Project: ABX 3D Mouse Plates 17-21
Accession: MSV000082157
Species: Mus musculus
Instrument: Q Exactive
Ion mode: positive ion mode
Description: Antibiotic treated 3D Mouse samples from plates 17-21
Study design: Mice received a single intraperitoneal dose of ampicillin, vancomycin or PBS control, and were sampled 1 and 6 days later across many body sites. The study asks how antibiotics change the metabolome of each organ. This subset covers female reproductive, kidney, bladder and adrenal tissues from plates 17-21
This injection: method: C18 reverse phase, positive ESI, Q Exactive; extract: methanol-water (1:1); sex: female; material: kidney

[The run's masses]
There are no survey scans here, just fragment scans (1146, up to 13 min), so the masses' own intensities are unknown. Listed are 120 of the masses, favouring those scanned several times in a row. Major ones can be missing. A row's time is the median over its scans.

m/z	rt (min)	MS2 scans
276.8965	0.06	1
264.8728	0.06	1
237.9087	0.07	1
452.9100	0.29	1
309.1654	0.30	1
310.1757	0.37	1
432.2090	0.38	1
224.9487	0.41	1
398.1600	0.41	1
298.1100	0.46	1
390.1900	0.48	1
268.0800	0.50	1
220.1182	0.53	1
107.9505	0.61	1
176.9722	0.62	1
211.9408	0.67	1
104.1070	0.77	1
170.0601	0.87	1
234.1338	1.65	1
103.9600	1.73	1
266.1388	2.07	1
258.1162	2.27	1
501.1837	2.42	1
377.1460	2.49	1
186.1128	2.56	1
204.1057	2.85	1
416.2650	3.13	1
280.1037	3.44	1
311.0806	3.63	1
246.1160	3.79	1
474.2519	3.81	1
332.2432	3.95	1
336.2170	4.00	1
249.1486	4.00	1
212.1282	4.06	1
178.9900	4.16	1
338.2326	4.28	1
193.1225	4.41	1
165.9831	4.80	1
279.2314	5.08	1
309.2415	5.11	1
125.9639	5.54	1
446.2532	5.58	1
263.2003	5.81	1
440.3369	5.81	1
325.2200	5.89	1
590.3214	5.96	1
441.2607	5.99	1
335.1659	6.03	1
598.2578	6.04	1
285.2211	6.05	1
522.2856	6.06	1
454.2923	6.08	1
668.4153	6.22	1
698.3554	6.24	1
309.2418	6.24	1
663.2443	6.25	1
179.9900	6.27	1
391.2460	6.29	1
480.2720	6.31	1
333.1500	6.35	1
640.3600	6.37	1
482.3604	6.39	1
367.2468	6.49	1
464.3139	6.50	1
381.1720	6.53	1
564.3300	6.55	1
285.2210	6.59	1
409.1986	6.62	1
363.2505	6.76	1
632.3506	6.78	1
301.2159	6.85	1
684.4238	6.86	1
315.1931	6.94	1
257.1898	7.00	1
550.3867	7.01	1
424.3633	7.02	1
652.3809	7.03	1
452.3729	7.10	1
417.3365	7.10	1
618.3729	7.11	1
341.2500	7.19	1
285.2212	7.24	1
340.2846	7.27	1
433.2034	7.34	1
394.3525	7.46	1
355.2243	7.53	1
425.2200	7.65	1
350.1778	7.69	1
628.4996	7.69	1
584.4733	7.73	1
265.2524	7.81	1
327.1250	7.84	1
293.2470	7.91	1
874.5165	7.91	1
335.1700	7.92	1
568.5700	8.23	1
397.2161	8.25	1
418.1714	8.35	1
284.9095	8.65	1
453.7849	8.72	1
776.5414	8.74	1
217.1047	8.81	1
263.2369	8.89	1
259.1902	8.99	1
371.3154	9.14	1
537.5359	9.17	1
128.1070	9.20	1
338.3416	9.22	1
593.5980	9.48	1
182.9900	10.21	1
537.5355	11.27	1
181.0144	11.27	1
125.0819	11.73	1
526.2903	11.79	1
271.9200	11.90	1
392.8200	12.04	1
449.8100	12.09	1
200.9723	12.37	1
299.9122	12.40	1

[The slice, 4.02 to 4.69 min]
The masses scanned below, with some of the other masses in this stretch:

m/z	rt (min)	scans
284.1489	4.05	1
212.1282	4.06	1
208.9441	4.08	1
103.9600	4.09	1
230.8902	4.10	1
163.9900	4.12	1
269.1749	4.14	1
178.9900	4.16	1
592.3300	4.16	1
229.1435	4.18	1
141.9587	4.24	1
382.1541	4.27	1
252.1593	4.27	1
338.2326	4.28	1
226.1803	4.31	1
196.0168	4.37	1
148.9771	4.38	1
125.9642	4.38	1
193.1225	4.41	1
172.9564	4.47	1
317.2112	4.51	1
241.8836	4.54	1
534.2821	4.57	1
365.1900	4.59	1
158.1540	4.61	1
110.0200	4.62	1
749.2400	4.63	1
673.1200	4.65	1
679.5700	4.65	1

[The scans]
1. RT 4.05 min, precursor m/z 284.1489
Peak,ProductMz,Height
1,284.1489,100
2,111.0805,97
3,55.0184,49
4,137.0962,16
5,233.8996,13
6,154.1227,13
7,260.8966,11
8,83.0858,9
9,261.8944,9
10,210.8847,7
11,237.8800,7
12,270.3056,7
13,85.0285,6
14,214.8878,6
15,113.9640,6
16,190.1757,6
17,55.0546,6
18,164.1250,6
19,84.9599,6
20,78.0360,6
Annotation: Formula candidates: C14H22NO5+, score 0.56. Under C14H22NO5+: assigned ions: 154.1227 C9H16NO+, 137.0962 C9H13O+, 111.0805 C7H11O+, 85.0285 C4H5O2+, 83.0858 C6H11+, 55.0546 C4H7+, 55.0184 C3H3O+. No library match.

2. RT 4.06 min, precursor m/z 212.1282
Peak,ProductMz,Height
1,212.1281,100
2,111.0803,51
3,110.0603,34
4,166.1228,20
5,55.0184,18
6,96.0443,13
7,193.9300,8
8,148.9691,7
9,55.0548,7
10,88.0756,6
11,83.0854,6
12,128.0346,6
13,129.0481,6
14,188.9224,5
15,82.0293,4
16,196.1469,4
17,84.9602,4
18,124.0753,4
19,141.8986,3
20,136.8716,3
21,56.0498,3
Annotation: Ion formula C11H18NO3+; adduct and structure open. Likely class: Carboxylic acids and derivatives.
Peak formulas, by exact mass: 212.1281 C11H18NO3+ precursor | 166.1228 C10H16NO+ (loss of CH2O2) | 128.0346 C5H6NO3+ (loss of C6H12) | 124.0753 C7H10NO+ (loss of C4H8O2) | 111.0803 C7H11O+ | 110.0603 C6H8NO+ | 96.0443 C5H6NO+ | 88.0756 C4H10NO+ | 83.0854 C6H11+ | 82.0293 C4H4NO+ | 56.0498 C3H6N+ | 55.0548 C4H7+ | 55.0184 C3H3O+

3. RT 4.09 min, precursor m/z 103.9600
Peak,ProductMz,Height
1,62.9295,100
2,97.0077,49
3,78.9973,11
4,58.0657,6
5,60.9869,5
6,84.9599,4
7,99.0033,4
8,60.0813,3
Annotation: Reads as inorganic or metal-containing ion.

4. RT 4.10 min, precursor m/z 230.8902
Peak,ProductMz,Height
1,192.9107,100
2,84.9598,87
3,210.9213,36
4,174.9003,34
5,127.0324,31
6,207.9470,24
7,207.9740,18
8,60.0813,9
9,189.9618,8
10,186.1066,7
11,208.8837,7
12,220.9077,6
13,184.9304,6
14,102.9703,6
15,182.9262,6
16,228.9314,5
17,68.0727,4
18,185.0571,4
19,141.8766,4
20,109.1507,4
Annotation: Reads as inorganic or metal-containing ion.

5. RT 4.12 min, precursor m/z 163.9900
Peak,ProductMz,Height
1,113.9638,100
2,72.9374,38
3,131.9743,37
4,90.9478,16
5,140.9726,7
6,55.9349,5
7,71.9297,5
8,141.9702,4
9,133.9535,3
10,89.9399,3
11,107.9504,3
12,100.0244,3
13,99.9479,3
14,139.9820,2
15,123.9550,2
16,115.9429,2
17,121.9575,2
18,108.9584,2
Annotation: Reads as inorganic or metal-containing ion.

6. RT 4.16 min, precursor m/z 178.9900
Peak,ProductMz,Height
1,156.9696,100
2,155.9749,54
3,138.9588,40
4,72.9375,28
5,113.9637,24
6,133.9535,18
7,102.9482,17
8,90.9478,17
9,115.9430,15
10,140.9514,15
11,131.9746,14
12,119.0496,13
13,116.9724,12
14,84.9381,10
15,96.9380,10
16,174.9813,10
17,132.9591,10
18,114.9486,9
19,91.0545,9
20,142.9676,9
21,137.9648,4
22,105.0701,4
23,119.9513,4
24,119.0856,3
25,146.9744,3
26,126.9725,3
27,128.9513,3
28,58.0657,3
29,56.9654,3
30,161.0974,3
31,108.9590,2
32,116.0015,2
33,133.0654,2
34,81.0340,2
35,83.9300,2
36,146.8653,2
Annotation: Reads as inorganic or metal-containing ion.

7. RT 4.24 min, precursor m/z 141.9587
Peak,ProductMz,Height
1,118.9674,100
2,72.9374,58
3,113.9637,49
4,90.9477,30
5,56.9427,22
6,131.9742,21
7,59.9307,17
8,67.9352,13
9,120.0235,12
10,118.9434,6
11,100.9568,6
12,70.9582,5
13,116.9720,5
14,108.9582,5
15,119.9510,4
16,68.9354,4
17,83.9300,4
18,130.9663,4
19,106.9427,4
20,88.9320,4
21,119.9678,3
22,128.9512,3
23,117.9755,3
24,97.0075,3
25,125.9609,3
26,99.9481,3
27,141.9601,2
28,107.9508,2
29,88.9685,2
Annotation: Reads as inorganic or metal-containing ion.

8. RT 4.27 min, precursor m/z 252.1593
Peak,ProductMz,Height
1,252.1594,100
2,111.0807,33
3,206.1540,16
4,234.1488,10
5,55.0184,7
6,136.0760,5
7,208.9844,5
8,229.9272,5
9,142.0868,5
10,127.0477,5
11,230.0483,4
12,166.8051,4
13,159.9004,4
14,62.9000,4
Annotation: Ion formula C14H22NO3+; adduct and structure open.
Peak formulas, by exact mass: 252.1594 C14H22NO3+ precursor | 234.1488 C14H20NO2+ (loss of H2O) | 206.1540 C13H20NO+ (loss of CH2O2) | 142.0868 C7H12NO2+ | 136.0760 C8H10NO+ | 111.0807 C7H11O+ | 55.0184 C3H3O+

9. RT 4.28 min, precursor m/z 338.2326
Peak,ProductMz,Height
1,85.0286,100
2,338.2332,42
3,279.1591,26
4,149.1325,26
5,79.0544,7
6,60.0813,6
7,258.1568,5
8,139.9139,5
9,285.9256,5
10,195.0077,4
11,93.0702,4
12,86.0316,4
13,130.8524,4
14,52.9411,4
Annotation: CAR 12:3, C19H31NO4, [M+H]+; acylcarnitine by its class-specific fragments.
Peak formulas, by exact mass: 338.2332 C19H32NO4+ precursor | 279.1591 C16H23O4+ (loss of C3H9N) | 149.1325 C11H17+ | 93.0702 C7H9+ | 85.0286 C4H5O2+ | 79.0544 C6H7+ | 60.0813 C3H10N+

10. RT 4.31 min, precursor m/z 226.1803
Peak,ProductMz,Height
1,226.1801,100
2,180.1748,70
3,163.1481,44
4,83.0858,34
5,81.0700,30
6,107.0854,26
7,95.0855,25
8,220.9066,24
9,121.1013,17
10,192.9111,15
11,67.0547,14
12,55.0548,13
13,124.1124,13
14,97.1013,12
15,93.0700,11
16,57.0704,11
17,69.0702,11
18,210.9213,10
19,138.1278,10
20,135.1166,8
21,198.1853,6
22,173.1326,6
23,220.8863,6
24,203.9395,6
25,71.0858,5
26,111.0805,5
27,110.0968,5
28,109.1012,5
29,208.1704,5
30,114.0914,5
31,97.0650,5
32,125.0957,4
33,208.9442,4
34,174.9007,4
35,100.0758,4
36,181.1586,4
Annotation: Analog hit: FA 13:1;O2 | [M+H-H2O]+ | delta -0.9840 | +HN -O. Ion formula C13H24NO2+. The link is tentative.
Peak formulas, by exact mass: 226.1801 C13H24NO2+ precursor | 181.1586 C12H21O+ (loss of CH3NO) | 180.1748 C12H22N+ (loss of CH2O2) | 163.1481 C12H19+ (loss of CH5NO2) | 138.1278 C9H16N+ (loss of C4H8O2) | 135.1166 C10H15+ (loss of C3H9NO2) | 125.0957 C8H13O+ | 124.1124 C8H14N+ | 121.1013 C9H13+ | 114.0914 C6H12NO+ | 111.0805 C7H11O+ | 110.0968 C7H12N+ | 109.1012 C8H13+ | 107.0854 C8H11+ | 100.0758 C5H10NO+ | 97.1013 C7H13+ | 97.0650 C6H9O+ | 95.0855 C7H11+ | 93.0700 C7H9+ | 83.0858 C6H11+ | 81.0700 C6H9+ | 71.0858 C5H11+ | 69.0702 C5H9+ | 67.0547 C5H7+ | 57.0704 C4H9+ | 55.0548 C4H7+

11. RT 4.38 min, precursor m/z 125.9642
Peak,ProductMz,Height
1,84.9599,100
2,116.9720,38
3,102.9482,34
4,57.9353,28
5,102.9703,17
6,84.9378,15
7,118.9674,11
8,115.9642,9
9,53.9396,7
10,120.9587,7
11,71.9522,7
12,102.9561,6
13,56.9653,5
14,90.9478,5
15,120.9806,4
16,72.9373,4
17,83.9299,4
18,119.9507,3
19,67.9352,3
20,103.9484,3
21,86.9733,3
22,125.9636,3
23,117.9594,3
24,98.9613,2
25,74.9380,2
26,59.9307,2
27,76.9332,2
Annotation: Reads as inorganic or metal-containing ion.

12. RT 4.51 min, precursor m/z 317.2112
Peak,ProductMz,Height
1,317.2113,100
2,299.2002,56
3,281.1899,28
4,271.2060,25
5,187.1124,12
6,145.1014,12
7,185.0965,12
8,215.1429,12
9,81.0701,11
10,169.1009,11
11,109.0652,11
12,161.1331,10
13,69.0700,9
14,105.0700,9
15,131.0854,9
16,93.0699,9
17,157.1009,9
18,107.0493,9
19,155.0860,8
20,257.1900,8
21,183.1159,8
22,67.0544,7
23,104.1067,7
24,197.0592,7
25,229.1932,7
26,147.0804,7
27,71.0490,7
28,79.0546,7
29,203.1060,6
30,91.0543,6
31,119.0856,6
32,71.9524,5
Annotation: Ion formula C20H29O3+; adduct and structure open.
Peak formulas, by exact mass: 317.2113 C20H29O3+ precursor | 299.2002 C20H27O2+ (loss of H2O) | 281.1899 C20H25O+ (loss of 2 H2O) | 271.2060 C19H27O+ (loss of CH2O2) | 257.1900 C18H25O+ (loss of C2H4O2) | 215.1429 C15H19O+ | 203.1060 C13H15O2+ | 187.1124 C13H15O+ | 185.0965 C13H13O+ | 183.1159 C14H15+ | 169.1009 C13H13+ | 161.1331 C12H17+ | 157.1009 C12H13+ | 155.0860 C12H11+ | 147.0804 C10H11O+ | 145.1014 C11H13+ | 131.0854 C10H11+ | 119.0856 C9H11+ | 109.0652 C7H9O+ | 107.0493 C7H7O+ | 105.0700 C8H9+ | 93.0699 C7H9+ | 91.0543 C7H7+ | 81.0701 C6H9+ | 79.0546 C6H7+ | 71.0490 C4H7O+ | 69.0700 C5H9+ | 67.0544 C5H7+

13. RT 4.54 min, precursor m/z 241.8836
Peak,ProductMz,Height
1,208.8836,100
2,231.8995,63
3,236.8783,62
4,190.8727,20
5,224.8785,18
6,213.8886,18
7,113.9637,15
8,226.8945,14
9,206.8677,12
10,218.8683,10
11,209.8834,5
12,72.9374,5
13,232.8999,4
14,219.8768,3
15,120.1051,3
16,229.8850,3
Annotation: Reads as inorganic or metal-containing ion.

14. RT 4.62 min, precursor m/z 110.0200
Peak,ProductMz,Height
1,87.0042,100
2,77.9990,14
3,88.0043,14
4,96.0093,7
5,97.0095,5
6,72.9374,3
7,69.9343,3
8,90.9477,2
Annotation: Reads as inorganic or metal-containing ion. This scan alone may not settle the call.

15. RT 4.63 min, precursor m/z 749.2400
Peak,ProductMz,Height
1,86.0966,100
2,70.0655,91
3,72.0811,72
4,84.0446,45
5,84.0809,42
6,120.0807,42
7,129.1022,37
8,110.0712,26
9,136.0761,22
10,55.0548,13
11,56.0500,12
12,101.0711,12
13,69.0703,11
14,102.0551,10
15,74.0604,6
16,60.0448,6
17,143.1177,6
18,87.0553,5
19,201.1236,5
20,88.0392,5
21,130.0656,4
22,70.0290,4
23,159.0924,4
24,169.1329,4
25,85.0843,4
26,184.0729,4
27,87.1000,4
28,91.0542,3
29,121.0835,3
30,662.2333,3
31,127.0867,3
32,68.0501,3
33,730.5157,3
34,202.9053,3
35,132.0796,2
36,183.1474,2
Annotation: Fragments with one fitting formula: 143.1177 C7H15N2O+, 136.0761 C8H10NO+, 129.1022 C6H13N2O+, 120.0807 C8H10N+, 110.0712 C5H8N3+, 102.0551 C4H8NO2+, 101.0711 C4H9N2O+, 87.0553 C3H7N2O+, 86.0966 C5H12N+, 84.0809 C5H10N+, 84.0446 C4H6NO+, 74.0604 C3H8NO+, 72.0811 C4H10N+, 70.0655 C4H8N+, 69.0703 C5H9+, 60.0448 C2H6NO+, 56.0500 C3H6N+, 55.0548 C4H7+. Formula candidates: C34H41N2O17+, score 0.13. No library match.

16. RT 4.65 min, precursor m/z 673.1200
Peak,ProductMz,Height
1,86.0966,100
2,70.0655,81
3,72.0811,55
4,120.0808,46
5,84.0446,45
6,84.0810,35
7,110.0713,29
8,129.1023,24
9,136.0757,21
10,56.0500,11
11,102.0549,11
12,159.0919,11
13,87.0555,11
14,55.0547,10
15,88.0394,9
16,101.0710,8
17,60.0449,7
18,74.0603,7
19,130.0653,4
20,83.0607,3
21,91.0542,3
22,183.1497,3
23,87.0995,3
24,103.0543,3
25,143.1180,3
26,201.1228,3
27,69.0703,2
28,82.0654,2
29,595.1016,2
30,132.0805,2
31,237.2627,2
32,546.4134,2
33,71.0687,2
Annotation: Fragments with one fitting formula: 159.0919 C10H11N2+, 136.0757 C8H10NO+, 129.1023 C6H13N2O+, 120.0808 C8H10N+, 110.0713 C5H8N3+, 102.0549 C4H8NO2+, 101.0710 C4H9N2O+, 88.0394 C3H6NO2+, 87.0555 C3H7N2O+, 86.0966 C5H12N+, 84.0810 C5H10N+, 84.0446 C4H6NO+, 74.0603 C3H8NO+, 72.0811 C4H10N+, 70.0655 C4H8N+, 60.0449 C2H6NO+, 56.0500 C3H6N+, 55.0547 C4H7+. Formula candidates: C16H30N6O21P+, score 0.08. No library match.

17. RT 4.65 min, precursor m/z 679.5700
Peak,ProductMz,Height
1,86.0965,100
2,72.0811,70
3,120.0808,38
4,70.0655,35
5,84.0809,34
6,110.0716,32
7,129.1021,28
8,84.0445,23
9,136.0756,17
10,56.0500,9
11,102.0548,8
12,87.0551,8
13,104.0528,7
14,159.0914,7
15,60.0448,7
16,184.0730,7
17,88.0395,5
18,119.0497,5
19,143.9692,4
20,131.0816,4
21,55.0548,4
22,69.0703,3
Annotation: Fragments with one fitting formula: 159.0914 C10H11N2+, 136.0756 C8H10NO+, 129.1021 C6H13N2O+, 120.0808 C8H10N+, 102.0548 C4H8NO2+, 87.0551 C3H7N2O+, 86.0965 C5H12N+, 84.0809 C5H10N+, 84.0445 C4H6NO+, 72.0811 C4H10N+, 70.0655 C4H8N+, 60.0448 C2H6NO+, 56.0500 C3H6N+. Formula: undetermined. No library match.

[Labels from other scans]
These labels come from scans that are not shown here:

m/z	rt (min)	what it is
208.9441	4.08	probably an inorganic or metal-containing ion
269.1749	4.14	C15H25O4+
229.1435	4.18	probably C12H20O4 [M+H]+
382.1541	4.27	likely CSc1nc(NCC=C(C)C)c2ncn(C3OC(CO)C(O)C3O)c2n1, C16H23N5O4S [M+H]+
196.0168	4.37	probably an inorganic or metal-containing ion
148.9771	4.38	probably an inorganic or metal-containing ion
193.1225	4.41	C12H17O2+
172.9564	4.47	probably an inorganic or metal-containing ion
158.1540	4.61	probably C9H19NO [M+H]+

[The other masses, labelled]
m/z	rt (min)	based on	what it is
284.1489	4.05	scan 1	unlabelled
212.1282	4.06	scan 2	C11H18NO3+
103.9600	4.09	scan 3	probably an inorganic or metal-containing ion
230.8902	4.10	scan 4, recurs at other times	probably an inorganic or metal-containing ion (perhaps background, or a peak's tail)
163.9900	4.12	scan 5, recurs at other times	probably an inorganic or metal-containing ion (perhaps background, or a peak's tail)
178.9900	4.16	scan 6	probably an inorganic or metal-containing ion
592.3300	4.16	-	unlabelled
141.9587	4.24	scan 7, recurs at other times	probably an inorganic or metal-containing ion (perhaps background, or a peak's tail)
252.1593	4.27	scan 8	C14H22NO3+
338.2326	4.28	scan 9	CAR 12:3, C19H31NO4 [M+H]+
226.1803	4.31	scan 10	C13H24NO2+
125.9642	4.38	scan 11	probably an inorganic or metal-containing ion
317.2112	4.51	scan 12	C20H29O3+
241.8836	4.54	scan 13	probably an inorganic or metal-containing ion
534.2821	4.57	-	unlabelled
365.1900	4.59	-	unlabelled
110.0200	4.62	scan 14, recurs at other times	probably an inorganic or metal-containing ion (perhaps background, or a peak's tail)
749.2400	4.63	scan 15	unlabelled
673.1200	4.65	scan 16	unlabelled
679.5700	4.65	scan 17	unlabelled